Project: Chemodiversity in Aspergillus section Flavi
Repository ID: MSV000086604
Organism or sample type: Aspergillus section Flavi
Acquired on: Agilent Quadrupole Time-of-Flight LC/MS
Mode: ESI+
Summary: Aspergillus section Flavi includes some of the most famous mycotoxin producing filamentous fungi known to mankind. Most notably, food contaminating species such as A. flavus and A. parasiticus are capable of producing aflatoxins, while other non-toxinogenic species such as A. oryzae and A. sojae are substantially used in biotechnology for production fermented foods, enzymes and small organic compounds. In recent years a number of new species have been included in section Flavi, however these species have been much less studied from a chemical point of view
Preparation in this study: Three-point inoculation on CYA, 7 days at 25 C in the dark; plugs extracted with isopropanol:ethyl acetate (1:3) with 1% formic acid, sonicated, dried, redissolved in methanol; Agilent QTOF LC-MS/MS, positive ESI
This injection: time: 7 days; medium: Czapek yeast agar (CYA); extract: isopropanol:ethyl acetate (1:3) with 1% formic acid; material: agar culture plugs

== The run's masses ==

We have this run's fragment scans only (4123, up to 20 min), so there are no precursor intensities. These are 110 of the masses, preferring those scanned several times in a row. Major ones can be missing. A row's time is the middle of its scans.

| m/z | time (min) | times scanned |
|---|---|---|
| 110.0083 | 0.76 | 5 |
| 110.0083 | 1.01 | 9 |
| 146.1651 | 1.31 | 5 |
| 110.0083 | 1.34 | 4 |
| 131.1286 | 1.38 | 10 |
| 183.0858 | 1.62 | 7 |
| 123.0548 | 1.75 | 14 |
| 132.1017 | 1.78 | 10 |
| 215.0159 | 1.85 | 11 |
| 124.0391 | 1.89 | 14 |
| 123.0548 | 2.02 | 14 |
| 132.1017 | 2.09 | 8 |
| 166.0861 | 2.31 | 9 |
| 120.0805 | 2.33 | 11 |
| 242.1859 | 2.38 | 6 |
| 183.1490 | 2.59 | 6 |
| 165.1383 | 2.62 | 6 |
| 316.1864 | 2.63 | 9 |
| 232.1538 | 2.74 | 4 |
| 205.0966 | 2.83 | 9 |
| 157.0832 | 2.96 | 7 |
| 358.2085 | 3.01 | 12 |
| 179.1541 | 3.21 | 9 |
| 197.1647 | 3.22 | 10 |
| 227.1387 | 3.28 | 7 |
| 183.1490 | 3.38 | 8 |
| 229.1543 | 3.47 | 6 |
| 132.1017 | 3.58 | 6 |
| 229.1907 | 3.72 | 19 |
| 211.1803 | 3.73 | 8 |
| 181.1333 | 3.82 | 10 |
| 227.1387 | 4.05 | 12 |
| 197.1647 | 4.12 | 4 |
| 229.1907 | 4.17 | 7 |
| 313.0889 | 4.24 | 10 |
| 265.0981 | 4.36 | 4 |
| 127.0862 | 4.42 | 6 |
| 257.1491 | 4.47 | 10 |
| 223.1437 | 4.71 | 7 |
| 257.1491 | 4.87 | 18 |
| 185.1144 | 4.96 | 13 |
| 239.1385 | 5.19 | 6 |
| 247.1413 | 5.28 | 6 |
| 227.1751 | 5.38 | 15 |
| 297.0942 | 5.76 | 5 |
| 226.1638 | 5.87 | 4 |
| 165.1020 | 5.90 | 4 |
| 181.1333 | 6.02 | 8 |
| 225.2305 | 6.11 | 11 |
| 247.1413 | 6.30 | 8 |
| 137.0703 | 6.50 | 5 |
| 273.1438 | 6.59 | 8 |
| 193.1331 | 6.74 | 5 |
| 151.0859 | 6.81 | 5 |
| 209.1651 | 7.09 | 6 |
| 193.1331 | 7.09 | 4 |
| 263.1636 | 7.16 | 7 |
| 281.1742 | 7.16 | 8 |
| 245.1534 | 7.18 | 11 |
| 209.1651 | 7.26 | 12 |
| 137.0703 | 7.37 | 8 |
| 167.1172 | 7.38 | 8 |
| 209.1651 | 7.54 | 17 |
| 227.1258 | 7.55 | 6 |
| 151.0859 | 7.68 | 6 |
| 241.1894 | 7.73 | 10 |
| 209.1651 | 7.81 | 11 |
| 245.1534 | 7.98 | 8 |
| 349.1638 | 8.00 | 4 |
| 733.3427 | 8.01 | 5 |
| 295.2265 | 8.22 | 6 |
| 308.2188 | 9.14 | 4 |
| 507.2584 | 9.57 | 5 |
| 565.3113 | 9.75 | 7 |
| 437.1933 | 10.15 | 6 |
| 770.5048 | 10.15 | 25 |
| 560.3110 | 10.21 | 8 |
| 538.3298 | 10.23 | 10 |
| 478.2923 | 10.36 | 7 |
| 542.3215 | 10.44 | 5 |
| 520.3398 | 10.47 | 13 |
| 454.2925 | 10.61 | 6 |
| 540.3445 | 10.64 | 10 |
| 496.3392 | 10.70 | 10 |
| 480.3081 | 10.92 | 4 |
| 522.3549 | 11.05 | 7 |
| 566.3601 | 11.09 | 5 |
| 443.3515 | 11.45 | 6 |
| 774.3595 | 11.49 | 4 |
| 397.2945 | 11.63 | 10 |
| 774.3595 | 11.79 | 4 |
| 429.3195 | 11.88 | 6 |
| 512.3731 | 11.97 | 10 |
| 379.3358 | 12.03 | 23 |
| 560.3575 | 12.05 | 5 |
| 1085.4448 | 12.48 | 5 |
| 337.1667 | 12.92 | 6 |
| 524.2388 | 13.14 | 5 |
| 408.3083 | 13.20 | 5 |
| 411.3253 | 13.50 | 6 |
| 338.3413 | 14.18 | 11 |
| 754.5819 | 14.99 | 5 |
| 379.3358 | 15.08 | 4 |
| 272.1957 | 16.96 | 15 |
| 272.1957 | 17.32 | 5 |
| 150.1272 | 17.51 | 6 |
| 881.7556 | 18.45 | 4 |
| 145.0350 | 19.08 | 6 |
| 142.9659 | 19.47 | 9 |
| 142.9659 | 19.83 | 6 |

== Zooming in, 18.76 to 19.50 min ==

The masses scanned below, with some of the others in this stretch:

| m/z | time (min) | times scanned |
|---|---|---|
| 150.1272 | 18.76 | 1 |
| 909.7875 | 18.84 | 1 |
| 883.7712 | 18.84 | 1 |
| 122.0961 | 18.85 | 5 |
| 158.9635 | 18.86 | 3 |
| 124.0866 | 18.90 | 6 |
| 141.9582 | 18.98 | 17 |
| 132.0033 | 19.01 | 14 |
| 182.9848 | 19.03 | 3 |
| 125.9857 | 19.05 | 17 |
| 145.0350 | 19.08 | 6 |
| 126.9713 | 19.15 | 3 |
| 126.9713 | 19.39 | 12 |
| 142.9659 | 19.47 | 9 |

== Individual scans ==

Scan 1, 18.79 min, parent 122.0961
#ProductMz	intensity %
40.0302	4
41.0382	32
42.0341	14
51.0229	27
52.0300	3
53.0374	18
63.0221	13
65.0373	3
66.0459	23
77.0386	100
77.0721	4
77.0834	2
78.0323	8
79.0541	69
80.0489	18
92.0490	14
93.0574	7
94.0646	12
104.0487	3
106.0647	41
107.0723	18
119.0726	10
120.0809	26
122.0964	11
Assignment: Ion C8H12N+, likely [M+H]+ of C8H11N; structure open. Confidence 0.99.
Fragment ions: 41.0382 C3H5+; 42.0341 C2H4N+; 51.0229 C4H3+; 63.0221 C5H3+; 77.0386 C6H5+; 79.0541 C6H7+; 80.0489 C5H6N+; 92.0490 C6H6N+; 94.0646 C6H8N+; 106.0647 C7H8N+; 107.0723 C7H9N+•; 122.0964 precursor
Possible structures for C8H11N [M+H]+ (probability): 0.28 2,4,6-Trimethylpyridine, Cc1cc(C)nc(C)c1; 0.06 2,3,6-trimethylpyridine, Cc1ccc(C)c(C)n1; 0.04 2,3,5-Trimethylpyridine, Cc1cnc(C)c(C)c1; 0.62 none of these

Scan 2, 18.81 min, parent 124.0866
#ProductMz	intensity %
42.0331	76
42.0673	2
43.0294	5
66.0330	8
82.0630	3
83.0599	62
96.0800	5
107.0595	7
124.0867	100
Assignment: Composition C6H10N3+; not identified further. Confidence 1.00.
Fragment ions: 42.0331 C2H4N+; 66.0330 C4H4N+; 83.0599 C4H7N2+; 107.0595 C6H7N2+; 124.0867 precursor

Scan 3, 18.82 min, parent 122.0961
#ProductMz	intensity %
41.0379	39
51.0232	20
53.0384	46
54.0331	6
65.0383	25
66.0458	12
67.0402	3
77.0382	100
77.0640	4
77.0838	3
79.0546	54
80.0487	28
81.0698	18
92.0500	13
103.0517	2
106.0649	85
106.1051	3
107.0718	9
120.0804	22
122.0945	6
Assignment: Ion C8H12N+, likely [M+H]+ of C8H11N; structure open. Confidence 1.00. Class: Pyridines and derivatives.
Fragment ions: 41.0379 C3H5+; 51.0232 C4H3+; 53.0384 C4H5+; 54.0331 C3H4N+; 65.0383 C5H5+; 77.0382 C6H5+; 79.0546 C6H7+; 80.0487 C5H6N+; 81.0698 C6H9+; 92.0500 C6H6N+; 106.0649 C7H8N+
Possible structures for C8H11N [M+H]+ (probability): 0.28 2,4,6-Trimethylpyridine, Cc1cc(C)nc(C)c1; 0.06 2,3,6-trimethylpyridine, Cc1ccc(C)c(C)n1; 0.04 2,3,5-Trimethylpyridine, Cc1cnc(C)c(C)c1; 0.62 none of these

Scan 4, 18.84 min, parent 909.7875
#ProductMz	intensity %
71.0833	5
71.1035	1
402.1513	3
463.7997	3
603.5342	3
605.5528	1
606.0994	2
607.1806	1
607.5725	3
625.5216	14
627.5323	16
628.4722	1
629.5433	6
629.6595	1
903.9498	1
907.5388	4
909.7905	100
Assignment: Ion C59H105O6+, likely [M+H]+ of C59H104O6; structure open.

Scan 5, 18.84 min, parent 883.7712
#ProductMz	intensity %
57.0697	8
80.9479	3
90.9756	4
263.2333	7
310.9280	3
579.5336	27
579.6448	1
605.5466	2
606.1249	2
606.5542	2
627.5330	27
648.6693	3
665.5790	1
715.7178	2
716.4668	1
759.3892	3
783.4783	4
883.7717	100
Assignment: Ion C57H103O6+, likely [M+H]+ of C57H102O6; structure open. Confidence 0.77.
Fragment ions: 57.0697 C4H9+; 579.5336 C37H71O4+; 605.5466 C39H73O4+; 627.5330 C41H71O4+; 883.7717 precursor

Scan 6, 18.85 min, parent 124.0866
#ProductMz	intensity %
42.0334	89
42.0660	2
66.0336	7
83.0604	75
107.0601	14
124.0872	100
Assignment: Composition C6H10N3+; not identified further. Confidence 1.00.
Fragment ions: 42.0334 C2H4N+; 66.0336 C4H4N+; 83.0604 C4H7N2+; 107.0601 C6H7N2+; 124.0872 precursor

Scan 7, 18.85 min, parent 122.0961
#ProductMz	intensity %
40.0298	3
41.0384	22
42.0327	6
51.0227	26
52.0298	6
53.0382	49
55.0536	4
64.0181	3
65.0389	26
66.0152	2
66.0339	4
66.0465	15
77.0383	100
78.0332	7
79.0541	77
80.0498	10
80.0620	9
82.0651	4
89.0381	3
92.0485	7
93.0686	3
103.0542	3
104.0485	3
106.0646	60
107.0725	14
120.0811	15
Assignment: Ion C8H12N+, likely [M+H]+ of C8H11N; structure open. Confidence 1.00. Class: Pyridines and derivatives.
Fragment ions: 41.0384 C3H5+; 51.0227 C4H3+; 53.0382 C4H5+; 65.0389 C5H5+; 77.0383 C6H5+; 78.0332 C5H4N+; 79.0541 C6H7+; 80.0498 C5H6N+; 92.0485 C6H6N+; 106.0646 C7H8N+; 107.0725 C7H9N+•
Possible structures for C8H11N [M+H]+ (probability): 0.28 2,4,6-Trimethylpyridine, Cc1cc(C)nc(C)c1; 0.06 2,3,6-trimethylpyridine, Cc1ccc(C)c(C)n1; 0.04 2,3,5-Trimethylpyridine, Cc1cnc(C)c(C)c1; 0.62 none of these

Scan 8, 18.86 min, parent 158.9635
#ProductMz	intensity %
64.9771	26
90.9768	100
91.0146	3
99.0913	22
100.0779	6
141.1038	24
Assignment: Reads as salt cluster ion. This scan alone may not settle the call. Confidence 0.73.

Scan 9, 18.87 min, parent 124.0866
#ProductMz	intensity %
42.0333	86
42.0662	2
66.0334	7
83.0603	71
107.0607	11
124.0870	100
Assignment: Composition C6H10N3+; not identified further. Confidence 1.00.
Fragment ions: 42.0333 C2H4N+; 66.0334 C4H4N+; 83.0603 C4H7N2+; 107.0607 C6H7N2+; 124.0870 precursor

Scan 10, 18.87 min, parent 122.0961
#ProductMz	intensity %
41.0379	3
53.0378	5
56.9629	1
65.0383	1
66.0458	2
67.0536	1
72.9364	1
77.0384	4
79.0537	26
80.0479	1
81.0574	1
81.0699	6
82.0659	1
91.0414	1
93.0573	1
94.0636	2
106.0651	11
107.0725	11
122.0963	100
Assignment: Ion C8H12N+, likely [M+H]+ of C8H11N; structure open. Confidence 0.98. Class: Pyridines and derivatives.
Fragment ions: 41.0379 C3H5+; 53.0378 C4H5+; 77.0384 C6H5+; 79.0537 C6H7+; 81.0699 C6H9+; 106.0651 C7H8N+; 107.0725 C7H9N+•; 122.0963 precursor
Possible structures for C8H11N [M+H]+ (probability): 0.48 2,4,6-Trimethylpyridine, Cc1cc(C)nc(C)c1; 0.06 2,3,6-trimethylpyridine, Cc1ccc(C)c(C)n1; 0.46 none of these

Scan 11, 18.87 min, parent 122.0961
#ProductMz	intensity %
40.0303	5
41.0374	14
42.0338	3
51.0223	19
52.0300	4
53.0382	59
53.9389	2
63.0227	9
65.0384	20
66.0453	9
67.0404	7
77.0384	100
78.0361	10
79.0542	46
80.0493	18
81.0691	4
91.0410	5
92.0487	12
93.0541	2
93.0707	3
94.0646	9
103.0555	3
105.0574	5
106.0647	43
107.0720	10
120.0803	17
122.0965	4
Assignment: Composition C8H12N+; not identified further. Confidence 1.00. Class: Pyridines and derivatives.
Fragment ions: 51.0223 C4H3+; 53.0382 C4H5+; 63.0227 C5H3+; 65.0384 C5H5+; 77.0384 C6H5+; 79.0542 C6H7+; 80.0493 C5H6N+; 81.0691 C6H9+; 92.0487 C6H6N+; 94.0646 C6H8N+; 106.0647 C7H8N+; 122.0965 precursor

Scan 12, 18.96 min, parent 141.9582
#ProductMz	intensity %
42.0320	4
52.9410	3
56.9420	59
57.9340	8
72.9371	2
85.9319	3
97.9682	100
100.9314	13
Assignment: Reads as inorganic or metal-containing ion. Confidence 0.80.

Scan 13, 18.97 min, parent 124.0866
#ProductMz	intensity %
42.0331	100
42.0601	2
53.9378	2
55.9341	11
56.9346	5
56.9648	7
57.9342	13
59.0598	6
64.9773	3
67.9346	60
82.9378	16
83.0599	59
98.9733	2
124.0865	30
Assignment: Composition C6H10N3+; not identified further. Confidence 0.98.
Fragment ions: 42.0331 C2H4N+; 59.0598 C2H7N2+; 83.0599 C4H7N2+; 124.0865 precursor

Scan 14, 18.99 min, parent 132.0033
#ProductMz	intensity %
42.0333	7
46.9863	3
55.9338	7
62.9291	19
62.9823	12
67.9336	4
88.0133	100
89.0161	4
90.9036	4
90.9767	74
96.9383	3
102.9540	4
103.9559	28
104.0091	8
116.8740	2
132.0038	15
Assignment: Reads as inorganic or metal-containing ion. This scan alone may not settle the call. Confidence 0.78.

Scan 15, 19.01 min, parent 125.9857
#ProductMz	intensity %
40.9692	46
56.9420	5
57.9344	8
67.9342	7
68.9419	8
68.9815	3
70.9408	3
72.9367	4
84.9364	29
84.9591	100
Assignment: Reads as inorganic or metal-containing ion. This scan alone may not settle the call. Confidence 0.78.

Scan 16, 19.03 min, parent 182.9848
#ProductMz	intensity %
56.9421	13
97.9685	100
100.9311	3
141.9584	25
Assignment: Likely iron adduct ion: FeC5H7N2O2+. Confidence 0.81.

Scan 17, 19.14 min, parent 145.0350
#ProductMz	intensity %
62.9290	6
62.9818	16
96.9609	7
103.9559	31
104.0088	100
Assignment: Reads as inorganic or metal-containing ion. This scan alone may not settle the call. Confidence 0.74.

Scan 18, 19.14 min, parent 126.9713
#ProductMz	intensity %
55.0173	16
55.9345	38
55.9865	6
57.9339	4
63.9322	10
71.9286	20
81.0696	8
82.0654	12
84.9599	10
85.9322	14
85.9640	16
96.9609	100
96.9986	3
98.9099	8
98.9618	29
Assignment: Reads as inorganic or metal-containing ion. This scan alone may not settle the call. Confidence 0.78.

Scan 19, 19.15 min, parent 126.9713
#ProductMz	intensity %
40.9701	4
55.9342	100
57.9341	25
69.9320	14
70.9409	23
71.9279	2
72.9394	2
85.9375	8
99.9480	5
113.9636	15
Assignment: Reads as inorganic or metal-containing ion. This scan alone may not settle the call. Confidence 0.78.

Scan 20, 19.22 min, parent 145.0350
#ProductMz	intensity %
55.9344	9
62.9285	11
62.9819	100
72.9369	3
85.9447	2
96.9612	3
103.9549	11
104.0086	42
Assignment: Reads as inorganic or metal-containing ion. This scan alone may not settle the call. Confidence 0.78.

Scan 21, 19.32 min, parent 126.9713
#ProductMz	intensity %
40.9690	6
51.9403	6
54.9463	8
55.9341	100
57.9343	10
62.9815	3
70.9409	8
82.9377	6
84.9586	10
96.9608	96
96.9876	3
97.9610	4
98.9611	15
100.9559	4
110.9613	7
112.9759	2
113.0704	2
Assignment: Reads as inorganic or metal-containing ion. Confidence 0.80.

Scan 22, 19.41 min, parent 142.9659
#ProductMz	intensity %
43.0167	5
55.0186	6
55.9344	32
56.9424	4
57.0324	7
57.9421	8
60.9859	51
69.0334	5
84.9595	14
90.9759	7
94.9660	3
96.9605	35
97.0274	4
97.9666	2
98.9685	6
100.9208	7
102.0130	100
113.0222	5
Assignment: Tentative composition C3H5Cl2O2+. Some main peaks are unassigned, so the spectrum may be mixed.

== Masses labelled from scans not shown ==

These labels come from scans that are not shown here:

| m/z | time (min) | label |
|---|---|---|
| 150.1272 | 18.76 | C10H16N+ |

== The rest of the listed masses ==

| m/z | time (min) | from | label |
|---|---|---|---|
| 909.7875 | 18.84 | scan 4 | probably C59H104O6 [M+H]+ |
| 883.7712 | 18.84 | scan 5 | probably C57H102O6 [M+H]+ |
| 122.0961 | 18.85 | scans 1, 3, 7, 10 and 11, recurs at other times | probably C8H11N [M+H]+ (perhaps background, or a peak's tail) |
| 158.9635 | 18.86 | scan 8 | probably a salt cluster ion |
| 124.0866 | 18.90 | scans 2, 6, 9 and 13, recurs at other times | C6H10N3+ (perhaps background, or a peak's tail) |
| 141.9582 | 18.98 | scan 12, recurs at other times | probably an inorganic or metal-containing ion (perhaps background, or a peak's tail) |
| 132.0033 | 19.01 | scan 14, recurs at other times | probably an inorganic or metal-containing ion (perhaps background, or a peak's tail) |
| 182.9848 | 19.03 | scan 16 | probably an iron adduct ion |
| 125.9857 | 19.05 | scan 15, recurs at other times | probably an inorganic or metal-containing ion (perhaps background, or a peak's tail) |
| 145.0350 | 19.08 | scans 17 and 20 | probably an inorganic or metal-containing ion |
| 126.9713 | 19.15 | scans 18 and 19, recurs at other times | probably an inorganic or metal-containing ion (perhaps background, or a peak's tail) |
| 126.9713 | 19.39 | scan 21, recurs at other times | probably an inorganic or metal-containing ion (perhaps background, or a peak's tail) |
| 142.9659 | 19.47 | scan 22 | tentatively C3H5Cl2O2+ (the spectrum may be mixed) |